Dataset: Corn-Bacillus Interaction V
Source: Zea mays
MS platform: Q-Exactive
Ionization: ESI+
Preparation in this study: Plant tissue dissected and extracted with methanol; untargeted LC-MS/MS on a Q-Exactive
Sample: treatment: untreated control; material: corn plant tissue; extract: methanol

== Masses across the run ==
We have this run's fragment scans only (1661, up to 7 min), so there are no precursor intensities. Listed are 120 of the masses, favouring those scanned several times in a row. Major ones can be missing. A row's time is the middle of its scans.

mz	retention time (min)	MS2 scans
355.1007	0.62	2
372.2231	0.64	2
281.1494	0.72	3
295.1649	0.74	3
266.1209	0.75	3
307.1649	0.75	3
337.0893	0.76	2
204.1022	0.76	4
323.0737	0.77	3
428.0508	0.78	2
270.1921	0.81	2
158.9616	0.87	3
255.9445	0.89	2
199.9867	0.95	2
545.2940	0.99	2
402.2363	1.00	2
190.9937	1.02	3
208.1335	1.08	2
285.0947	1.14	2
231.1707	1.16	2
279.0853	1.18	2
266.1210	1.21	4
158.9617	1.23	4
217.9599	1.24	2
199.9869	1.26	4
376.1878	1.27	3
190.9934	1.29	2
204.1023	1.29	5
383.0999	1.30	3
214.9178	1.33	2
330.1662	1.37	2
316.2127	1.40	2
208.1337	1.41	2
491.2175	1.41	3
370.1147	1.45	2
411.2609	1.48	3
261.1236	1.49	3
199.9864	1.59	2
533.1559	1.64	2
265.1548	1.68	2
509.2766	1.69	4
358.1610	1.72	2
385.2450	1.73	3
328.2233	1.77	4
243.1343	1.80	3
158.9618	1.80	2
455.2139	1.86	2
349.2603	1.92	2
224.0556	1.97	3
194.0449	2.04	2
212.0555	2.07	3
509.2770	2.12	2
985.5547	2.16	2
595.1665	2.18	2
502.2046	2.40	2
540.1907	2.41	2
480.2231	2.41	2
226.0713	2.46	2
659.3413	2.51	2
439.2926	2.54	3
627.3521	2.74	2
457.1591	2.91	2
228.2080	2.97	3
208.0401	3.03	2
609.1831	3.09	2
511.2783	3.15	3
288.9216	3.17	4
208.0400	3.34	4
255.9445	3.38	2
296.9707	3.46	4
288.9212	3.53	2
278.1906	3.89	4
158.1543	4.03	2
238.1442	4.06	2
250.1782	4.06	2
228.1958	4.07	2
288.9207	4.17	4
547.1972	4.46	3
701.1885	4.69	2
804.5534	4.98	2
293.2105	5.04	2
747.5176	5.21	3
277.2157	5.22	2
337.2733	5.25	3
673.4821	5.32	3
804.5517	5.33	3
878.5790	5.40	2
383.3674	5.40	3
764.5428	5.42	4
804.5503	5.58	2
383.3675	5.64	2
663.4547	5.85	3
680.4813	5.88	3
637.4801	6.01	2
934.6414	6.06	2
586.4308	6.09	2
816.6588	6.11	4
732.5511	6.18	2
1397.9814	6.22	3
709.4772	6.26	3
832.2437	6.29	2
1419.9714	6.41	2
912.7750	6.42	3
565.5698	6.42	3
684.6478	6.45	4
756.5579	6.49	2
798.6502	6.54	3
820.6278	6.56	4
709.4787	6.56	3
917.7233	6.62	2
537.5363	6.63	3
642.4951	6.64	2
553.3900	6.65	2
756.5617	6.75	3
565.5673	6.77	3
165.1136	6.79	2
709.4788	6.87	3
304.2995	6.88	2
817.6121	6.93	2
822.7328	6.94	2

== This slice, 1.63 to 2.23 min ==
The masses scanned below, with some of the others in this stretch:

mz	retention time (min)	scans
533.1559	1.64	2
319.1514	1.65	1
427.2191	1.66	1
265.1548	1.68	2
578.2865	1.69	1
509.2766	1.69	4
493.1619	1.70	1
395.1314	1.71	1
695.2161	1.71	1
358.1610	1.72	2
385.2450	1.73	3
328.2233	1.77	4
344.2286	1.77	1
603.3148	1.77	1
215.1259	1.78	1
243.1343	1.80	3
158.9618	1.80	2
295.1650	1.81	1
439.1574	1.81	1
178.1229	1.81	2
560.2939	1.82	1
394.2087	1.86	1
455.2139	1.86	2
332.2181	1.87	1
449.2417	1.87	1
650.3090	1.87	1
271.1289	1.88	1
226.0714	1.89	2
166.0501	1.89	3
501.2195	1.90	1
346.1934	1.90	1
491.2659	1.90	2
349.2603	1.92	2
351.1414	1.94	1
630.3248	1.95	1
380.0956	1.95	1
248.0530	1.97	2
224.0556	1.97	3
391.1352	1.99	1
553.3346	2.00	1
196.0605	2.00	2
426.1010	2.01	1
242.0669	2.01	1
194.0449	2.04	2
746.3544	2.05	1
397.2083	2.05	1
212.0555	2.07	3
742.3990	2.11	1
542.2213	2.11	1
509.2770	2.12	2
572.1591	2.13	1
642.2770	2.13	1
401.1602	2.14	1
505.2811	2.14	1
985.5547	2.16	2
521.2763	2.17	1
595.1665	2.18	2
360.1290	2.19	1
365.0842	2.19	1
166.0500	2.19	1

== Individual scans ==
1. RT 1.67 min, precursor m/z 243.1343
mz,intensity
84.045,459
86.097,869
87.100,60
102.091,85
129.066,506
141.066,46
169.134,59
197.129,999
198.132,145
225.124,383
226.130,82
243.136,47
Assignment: C11H19N2O4+; most likely C11H18N2O4 as [M+H]+. No structure assigned. Class: Carboxylic acids and derivatives.
Candidates for C11H18N2O4 [M+H]+, with the chance of each: 3-(5-butan-2-yl-3,6-dioxopiperazin-2-yl)propanoic acid, CCC(C)C1NC(=O)C(CCC(=O)O)NC1=O, p=6%; PyroglutamylIsoleucine, CCC(C)C(NC(=O)C1CCC(=O)N1)C(=O)O, p=6%; Pyroglutamylleucine, CC(C)CC(NC(=O)C1CCC(=O)N1)C(=O)O, p=5%; not listed, p=83%

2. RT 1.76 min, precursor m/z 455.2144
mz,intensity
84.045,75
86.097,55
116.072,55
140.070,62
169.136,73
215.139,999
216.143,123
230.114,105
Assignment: Ion formula C20H31N4O8+; adduct and structure open.
Candidates for C20H32N4O9 [M+H-H2O]+, with the chance of each: CC(C)C(NC(=O)C1CCCN1C(=O)C(CCC(=O)O)NC(=O)C(N)CCC(=O)O)C(=O)O (in silico), p=21%; not listed, p=79%

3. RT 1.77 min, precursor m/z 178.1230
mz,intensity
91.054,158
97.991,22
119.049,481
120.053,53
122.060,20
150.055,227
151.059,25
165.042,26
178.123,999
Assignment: Ion formula C11H16NO+; adduct and structure open.

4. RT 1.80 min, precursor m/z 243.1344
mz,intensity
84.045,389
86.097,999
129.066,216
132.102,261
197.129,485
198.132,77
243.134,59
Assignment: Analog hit: Pyroglutamylvaline | CC(C)C(NC(=O)C1CCC(=O)N1)C(=O)O | [M+H]+ | delta +14.0157 | +CH2. Ion C11H19N2O4+, neutral C11H18N2O4. Likely change: one more CH2 (methylated form or homolog). The link is tentative.

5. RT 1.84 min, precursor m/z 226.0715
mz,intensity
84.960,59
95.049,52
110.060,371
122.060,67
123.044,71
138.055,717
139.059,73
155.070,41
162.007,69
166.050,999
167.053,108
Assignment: C10H11NO5, [M+H]+: HDMBOA or an isomer (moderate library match). COc1ccc2c(c1)OC(O)C(=O)N2OC. Compound class: Organoheterocyclic compounds > Benzoxazines.

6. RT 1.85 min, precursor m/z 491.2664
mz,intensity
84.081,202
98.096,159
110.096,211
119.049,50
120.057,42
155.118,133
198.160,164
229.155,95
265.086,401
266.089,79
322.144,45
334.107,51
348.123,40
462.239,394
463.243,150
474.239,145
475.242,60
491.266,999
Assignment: C28H35N4O4+; most likely C28H34N4O4 as [M+H]+. No structure assigned.

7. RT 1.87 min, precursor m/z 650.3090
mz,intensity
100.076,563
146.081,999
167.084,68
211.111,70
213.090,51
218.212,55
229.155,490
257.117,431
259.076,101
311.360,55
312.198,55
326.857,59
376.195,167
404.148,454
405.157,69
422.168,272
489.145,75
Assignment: Low-mass fragments fit 146.081 C6H12NO3+. Tentative formulas, best first: C30H49N3NaO9S+, score 0.11. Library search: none.

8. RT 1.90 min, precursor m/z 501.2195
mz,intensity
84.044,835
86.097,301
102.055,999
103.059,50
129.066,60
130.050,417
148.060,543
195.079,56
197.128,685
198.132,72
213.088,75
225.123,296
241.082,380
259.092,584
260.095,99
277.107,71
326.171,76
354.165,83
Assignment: C21H33N4O10+; most likely C21H32N4O10 as [M+H]+. No structure assigned.
Candidates for C21H32N4O10 [M+H]+, with the chance of each: CC(C)CC(NC(=O)C1CCC(=O)N1)C(=O)NC(CCC(=O)O)C(=O)NC(CCC(=O)O)C(=O)O (in silico), p=13%; CCC(C)C(NC(=O)C1CCC(=O)N1)C(=O)NC(CCC(=O)O)C(=O)NC(CCC(=O)O)C(=O)O (in silico), p=5%; not listed, p=82%

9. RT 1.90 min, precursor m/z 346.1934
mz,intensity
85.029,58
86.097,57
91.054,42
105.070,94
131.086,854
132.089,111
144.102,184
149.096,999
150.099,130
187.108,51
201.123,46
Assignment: Low-mass fragments fit 149.096 C10H13O+, 144.102 C7H14NO2+, 131.086 C10H11+, 105.070 C8H9+, 85.029 C4H5O2+. Tentative formulas, best first: C19H25FN3O2+, score 0.11. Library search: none.

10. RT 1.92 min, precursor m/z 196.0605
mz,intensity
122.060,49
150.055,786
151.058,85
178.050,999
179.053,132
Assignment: Ion formula C9H10NO4+; adduct and structure open.

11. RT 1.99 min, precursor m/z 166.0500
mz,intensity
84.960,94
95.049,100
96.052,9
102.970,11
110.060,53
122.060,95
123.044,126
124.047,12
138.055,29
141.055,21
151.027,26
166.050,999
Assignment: Ion formula C8H8NO3+; adduct and structure open. Possibly formed in the source.

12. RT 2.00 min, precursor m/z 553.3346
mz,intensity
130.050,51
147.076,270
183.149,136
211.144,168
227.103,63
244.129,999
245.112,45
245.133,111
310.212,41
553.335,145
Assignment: Tentatively CC(C)CC(N)C(=O)N1CCCC1C(=O)NC(C(=O)N1CCCC1C(=O)NC(CCC(N)=O)C(=O)O)C(C)C or a related isomer (C26H44N6O7, [M+H]+).

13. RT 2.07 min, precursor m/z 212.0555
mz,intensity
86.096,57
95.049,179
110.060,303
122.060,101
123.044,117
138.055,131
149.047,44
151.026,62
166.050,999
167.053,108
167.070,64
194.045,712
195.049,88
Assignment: Ion formula C9H10NO5+; adduct and structure open. Class: Benzoxazines.

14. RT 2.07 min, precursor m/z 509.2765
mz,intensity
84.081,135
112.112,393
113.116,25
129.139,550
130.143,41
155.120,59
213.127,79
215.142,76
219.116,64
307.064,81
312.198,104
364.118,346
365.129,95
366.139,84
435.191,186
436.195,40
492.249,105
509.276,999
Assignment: C28H37N4O5+; most likely C28H36N4O5 as [M+H]+. No structure assigned.

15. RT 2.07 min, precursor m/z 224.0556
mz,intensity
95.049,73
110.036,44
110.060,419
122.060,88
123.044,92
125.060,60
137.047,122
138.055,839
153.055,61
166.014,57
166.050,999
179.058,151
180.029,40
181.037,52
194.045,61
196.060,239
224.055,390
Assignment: Ion formula C10H10NO5+; adduct and structure open. Possibly formed in the source.

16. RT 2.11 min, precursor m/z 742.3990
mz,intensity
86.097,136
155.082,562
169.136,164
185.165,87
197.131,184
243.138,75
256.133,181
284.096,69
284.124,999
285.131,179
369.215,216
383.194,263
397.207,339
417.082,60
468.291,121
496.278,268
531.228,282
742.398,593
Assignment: Tentatively CCC(C)C(NC(=O)C(CCC(=O)O)NC(=O)CNC(=O)C1CCCN1C(=O)C(N)C(C)C)C(=O)NC(C(=O)NC(CCC(=O)O)C(=O)O)C(C)C or a related isomer (C33H55N7O12, [M+H]+).

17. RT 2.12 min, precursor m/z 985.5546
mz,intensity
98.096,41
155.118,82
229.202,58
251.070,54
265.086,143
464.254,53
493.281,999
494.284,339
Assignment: Best ion formula, uncertain: C56H73N8O8+.

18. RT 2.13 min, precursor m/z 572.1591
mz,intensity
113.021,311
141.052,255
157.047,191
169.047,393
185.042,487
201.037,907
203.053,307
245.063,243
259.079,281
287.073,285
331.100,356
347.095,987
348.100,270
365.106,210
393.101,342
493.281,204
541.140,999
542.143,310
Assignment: Best ion formula, uncertain: C22H31NNaO15+.

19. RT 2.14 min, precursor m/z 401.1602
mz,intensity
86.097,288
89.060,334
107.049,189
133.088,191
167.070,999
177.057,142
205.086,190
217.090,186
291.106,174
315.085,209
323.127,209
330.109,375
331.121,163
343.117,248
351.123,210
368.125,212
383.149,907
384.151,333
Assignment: Neutral losses: H2O to 383.149. Low-mass fragments fit 107.049 C7H7O+, 89.060 C4H9O2+, 86.097 C5H12N+. Possible markers: 89.060 (polyethylene glycol unit), 86.097 (leucine or isoleucine immonium). No confident formula. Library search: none.

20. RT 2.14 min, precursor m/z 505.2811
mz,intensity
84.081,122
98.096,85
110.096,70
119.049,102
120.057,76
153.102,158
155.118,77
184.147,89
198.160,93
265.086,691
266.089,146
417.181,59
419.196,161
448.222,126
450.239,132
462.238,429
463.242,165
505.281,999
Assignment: Best ion formula, uncertain: C29H37N4O4+.

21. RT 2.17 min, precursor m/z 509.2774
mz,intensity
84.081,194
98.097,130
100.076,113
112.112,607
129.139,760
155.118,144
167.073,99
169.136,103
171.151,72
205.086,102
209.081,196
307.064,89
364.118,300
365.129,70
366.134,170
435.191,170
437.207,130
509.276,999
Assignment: C28H37N4O5+; most likely C28H36N4O5 as [M+H]+. No structure assigned. This scan alone may not settle the call.

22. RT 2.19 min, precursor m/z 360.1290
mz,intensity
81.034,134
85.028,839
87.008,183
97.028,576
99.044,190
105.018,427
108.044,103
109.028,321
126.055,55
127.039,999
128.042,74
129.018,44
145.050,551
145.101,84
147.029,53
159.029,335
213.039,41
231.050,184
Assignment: [M+NH4]+ of C15H18O9; probably O=C(O)CC(=O)OCC1OC(Oc2ccccc2)C(O)C(O)C1O or a near isomer.

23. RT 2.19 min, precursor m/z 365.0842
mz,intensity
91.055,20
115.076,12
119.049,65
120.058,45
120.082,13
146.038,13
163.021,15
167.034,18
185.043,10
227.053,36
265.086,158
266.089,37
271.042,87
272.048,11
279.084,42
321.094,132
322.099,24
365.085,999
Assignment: Appears at about the same time as scan 22, and the two masses fit one molecule, C15H18O9, as [M+NH4]+ there and [M+Na]+ here. The ion is then C15H18NaO9+.

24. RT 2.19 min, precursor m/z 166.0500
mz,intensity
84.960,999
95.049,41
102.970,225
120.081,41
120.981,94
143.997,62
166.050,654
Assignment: Ion formula C8H8NO3+; adduct and structure open. Possibly formed in the source. Some main peaks are unassigned, so the spectrum may be mixed.

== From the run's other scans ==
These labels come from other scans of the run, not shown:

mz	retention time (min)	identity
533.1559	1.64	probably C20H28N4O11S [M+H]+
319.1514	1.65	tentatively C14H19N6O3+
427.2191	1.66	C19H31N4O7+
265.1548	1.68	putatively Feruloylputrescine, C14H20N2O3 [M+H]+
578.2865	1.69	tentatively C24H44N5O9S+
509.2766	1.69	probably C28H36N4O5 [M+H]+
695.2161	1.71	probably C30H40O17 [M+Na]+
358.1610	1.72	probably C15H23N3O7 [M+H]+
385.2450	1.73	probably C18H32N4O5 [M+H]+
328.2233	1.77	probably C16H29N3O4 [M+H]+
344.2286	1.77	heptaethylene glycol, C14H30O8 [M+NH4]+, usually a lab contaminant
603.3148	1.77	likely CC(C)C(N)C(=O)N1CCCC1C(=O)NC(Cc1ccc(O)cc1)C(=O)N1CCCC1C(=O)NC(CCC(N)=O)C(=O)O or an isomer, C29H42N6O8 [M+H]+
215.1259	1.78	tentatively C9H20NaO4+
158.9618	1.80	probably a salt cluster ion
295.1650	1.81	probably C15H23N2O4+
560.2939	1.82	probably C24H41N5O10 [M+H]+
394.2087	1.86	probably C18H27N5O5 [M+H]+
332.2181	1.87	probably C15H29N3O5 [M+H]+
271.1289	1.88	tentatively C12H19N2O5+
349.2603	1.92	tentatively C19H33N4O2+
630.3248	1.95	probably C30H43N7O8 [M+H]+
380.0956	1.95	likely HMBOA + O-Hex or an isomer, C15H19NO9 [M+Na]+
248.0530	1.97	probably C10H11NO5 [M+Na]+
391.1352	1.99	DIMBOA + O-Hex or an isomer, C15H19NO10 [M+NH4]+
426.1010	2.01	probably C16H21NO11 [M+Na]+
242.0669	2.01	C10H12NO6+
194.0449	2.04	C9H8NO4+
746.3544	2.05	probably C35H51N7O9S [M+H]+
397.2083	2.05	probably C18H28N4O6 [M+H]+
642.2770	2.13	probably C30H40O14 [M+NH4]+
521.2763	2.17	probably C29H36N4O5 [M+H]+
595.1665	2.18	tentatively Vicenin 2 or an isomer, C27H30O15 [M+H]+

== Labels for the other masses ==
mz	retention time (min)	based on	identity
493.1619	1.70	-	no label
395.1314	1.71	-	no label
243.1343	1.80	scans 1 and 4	probably C11H18N2O4 [M+H]+
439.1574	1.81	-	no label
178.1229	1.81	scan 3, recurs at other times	C11H16NO+ (perhaps background, or a peak's tail)
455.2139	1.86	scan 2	C20H31N4O8+
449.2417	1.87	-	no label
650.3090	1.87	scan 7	no label
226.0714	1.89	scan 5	tentatively HDMBOA or an isomer, C10H11NO5 [M+H]+
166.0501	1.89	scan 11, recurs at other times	C8H8NO3+ (perhaps background, or a peak's tail)
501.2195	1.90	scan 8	probably C21H32N4O10 [M+H]+
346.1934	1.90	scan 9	no label
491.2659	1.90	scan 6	probably C28H34N4O4 [M+H]+
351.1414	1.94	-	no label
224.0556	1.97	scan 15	C10H10NO5+
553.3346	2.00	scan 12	tentatively CC(C)CC(N)C(=O)N1CCCC1C(=O)NC(C(=O)N1CCCC1C(=O)NC(CCC(N)=O)C(=O)O)C(C)C or an isomer, C26H44N6O7 [M+H]+
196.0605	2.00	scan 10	C9H10NO4+
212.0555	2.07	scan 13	C9H10NO5+
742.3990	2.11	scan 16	tentatively CCC(C)C(NC(=O)C(CCC(=O)O)NC(=O)CNC(=O)C1CCCN1C(=O)C(N)C(C)C)C(=O)NC(C(=O)NC(CCC(=O)O)C(=O)O)C(C)C or an isomer, C33H55N7O12 [M+H]+
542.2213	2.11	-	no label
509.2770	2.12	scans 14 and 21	probably C28H36N4O5 [M+H]+
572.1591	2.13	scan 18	tentatively C22H31NNaO15+
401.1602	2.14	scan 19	no label
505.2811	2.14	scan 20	tentatively C29H37N4O4+
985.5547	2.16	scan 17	tentatively C56H73N8O8+
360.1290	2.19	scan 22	likely O=C(O)CC(=O)OCC1OC(Oc2ccccc2)C(O)C(O)C1O or an isomer, C15H18O9 [M+NH4]+
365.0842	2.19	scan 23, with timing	probably [M+Na]+ of the molecule that gives 360.1290 (likely O=C(O)CC(=O)OCC1OC(Oc2ccccc2)C(O)C(O)C1O or an isomer)
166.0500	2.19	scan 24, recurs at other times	probably C8H8NO3+ (the spectrum may be mixed) (perhaps background, or a peak's tail)

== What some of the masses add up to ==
- At 2.19 min, 2 masses probably come from one molecule, likely O=C(O)CC(=O)OCC1OC(Oc2ccccc2)C(O)C(O)C1O or an isomer (C15H18O9): 360.1290 [M+NH4]+ and 365.0842 [M+Na]+.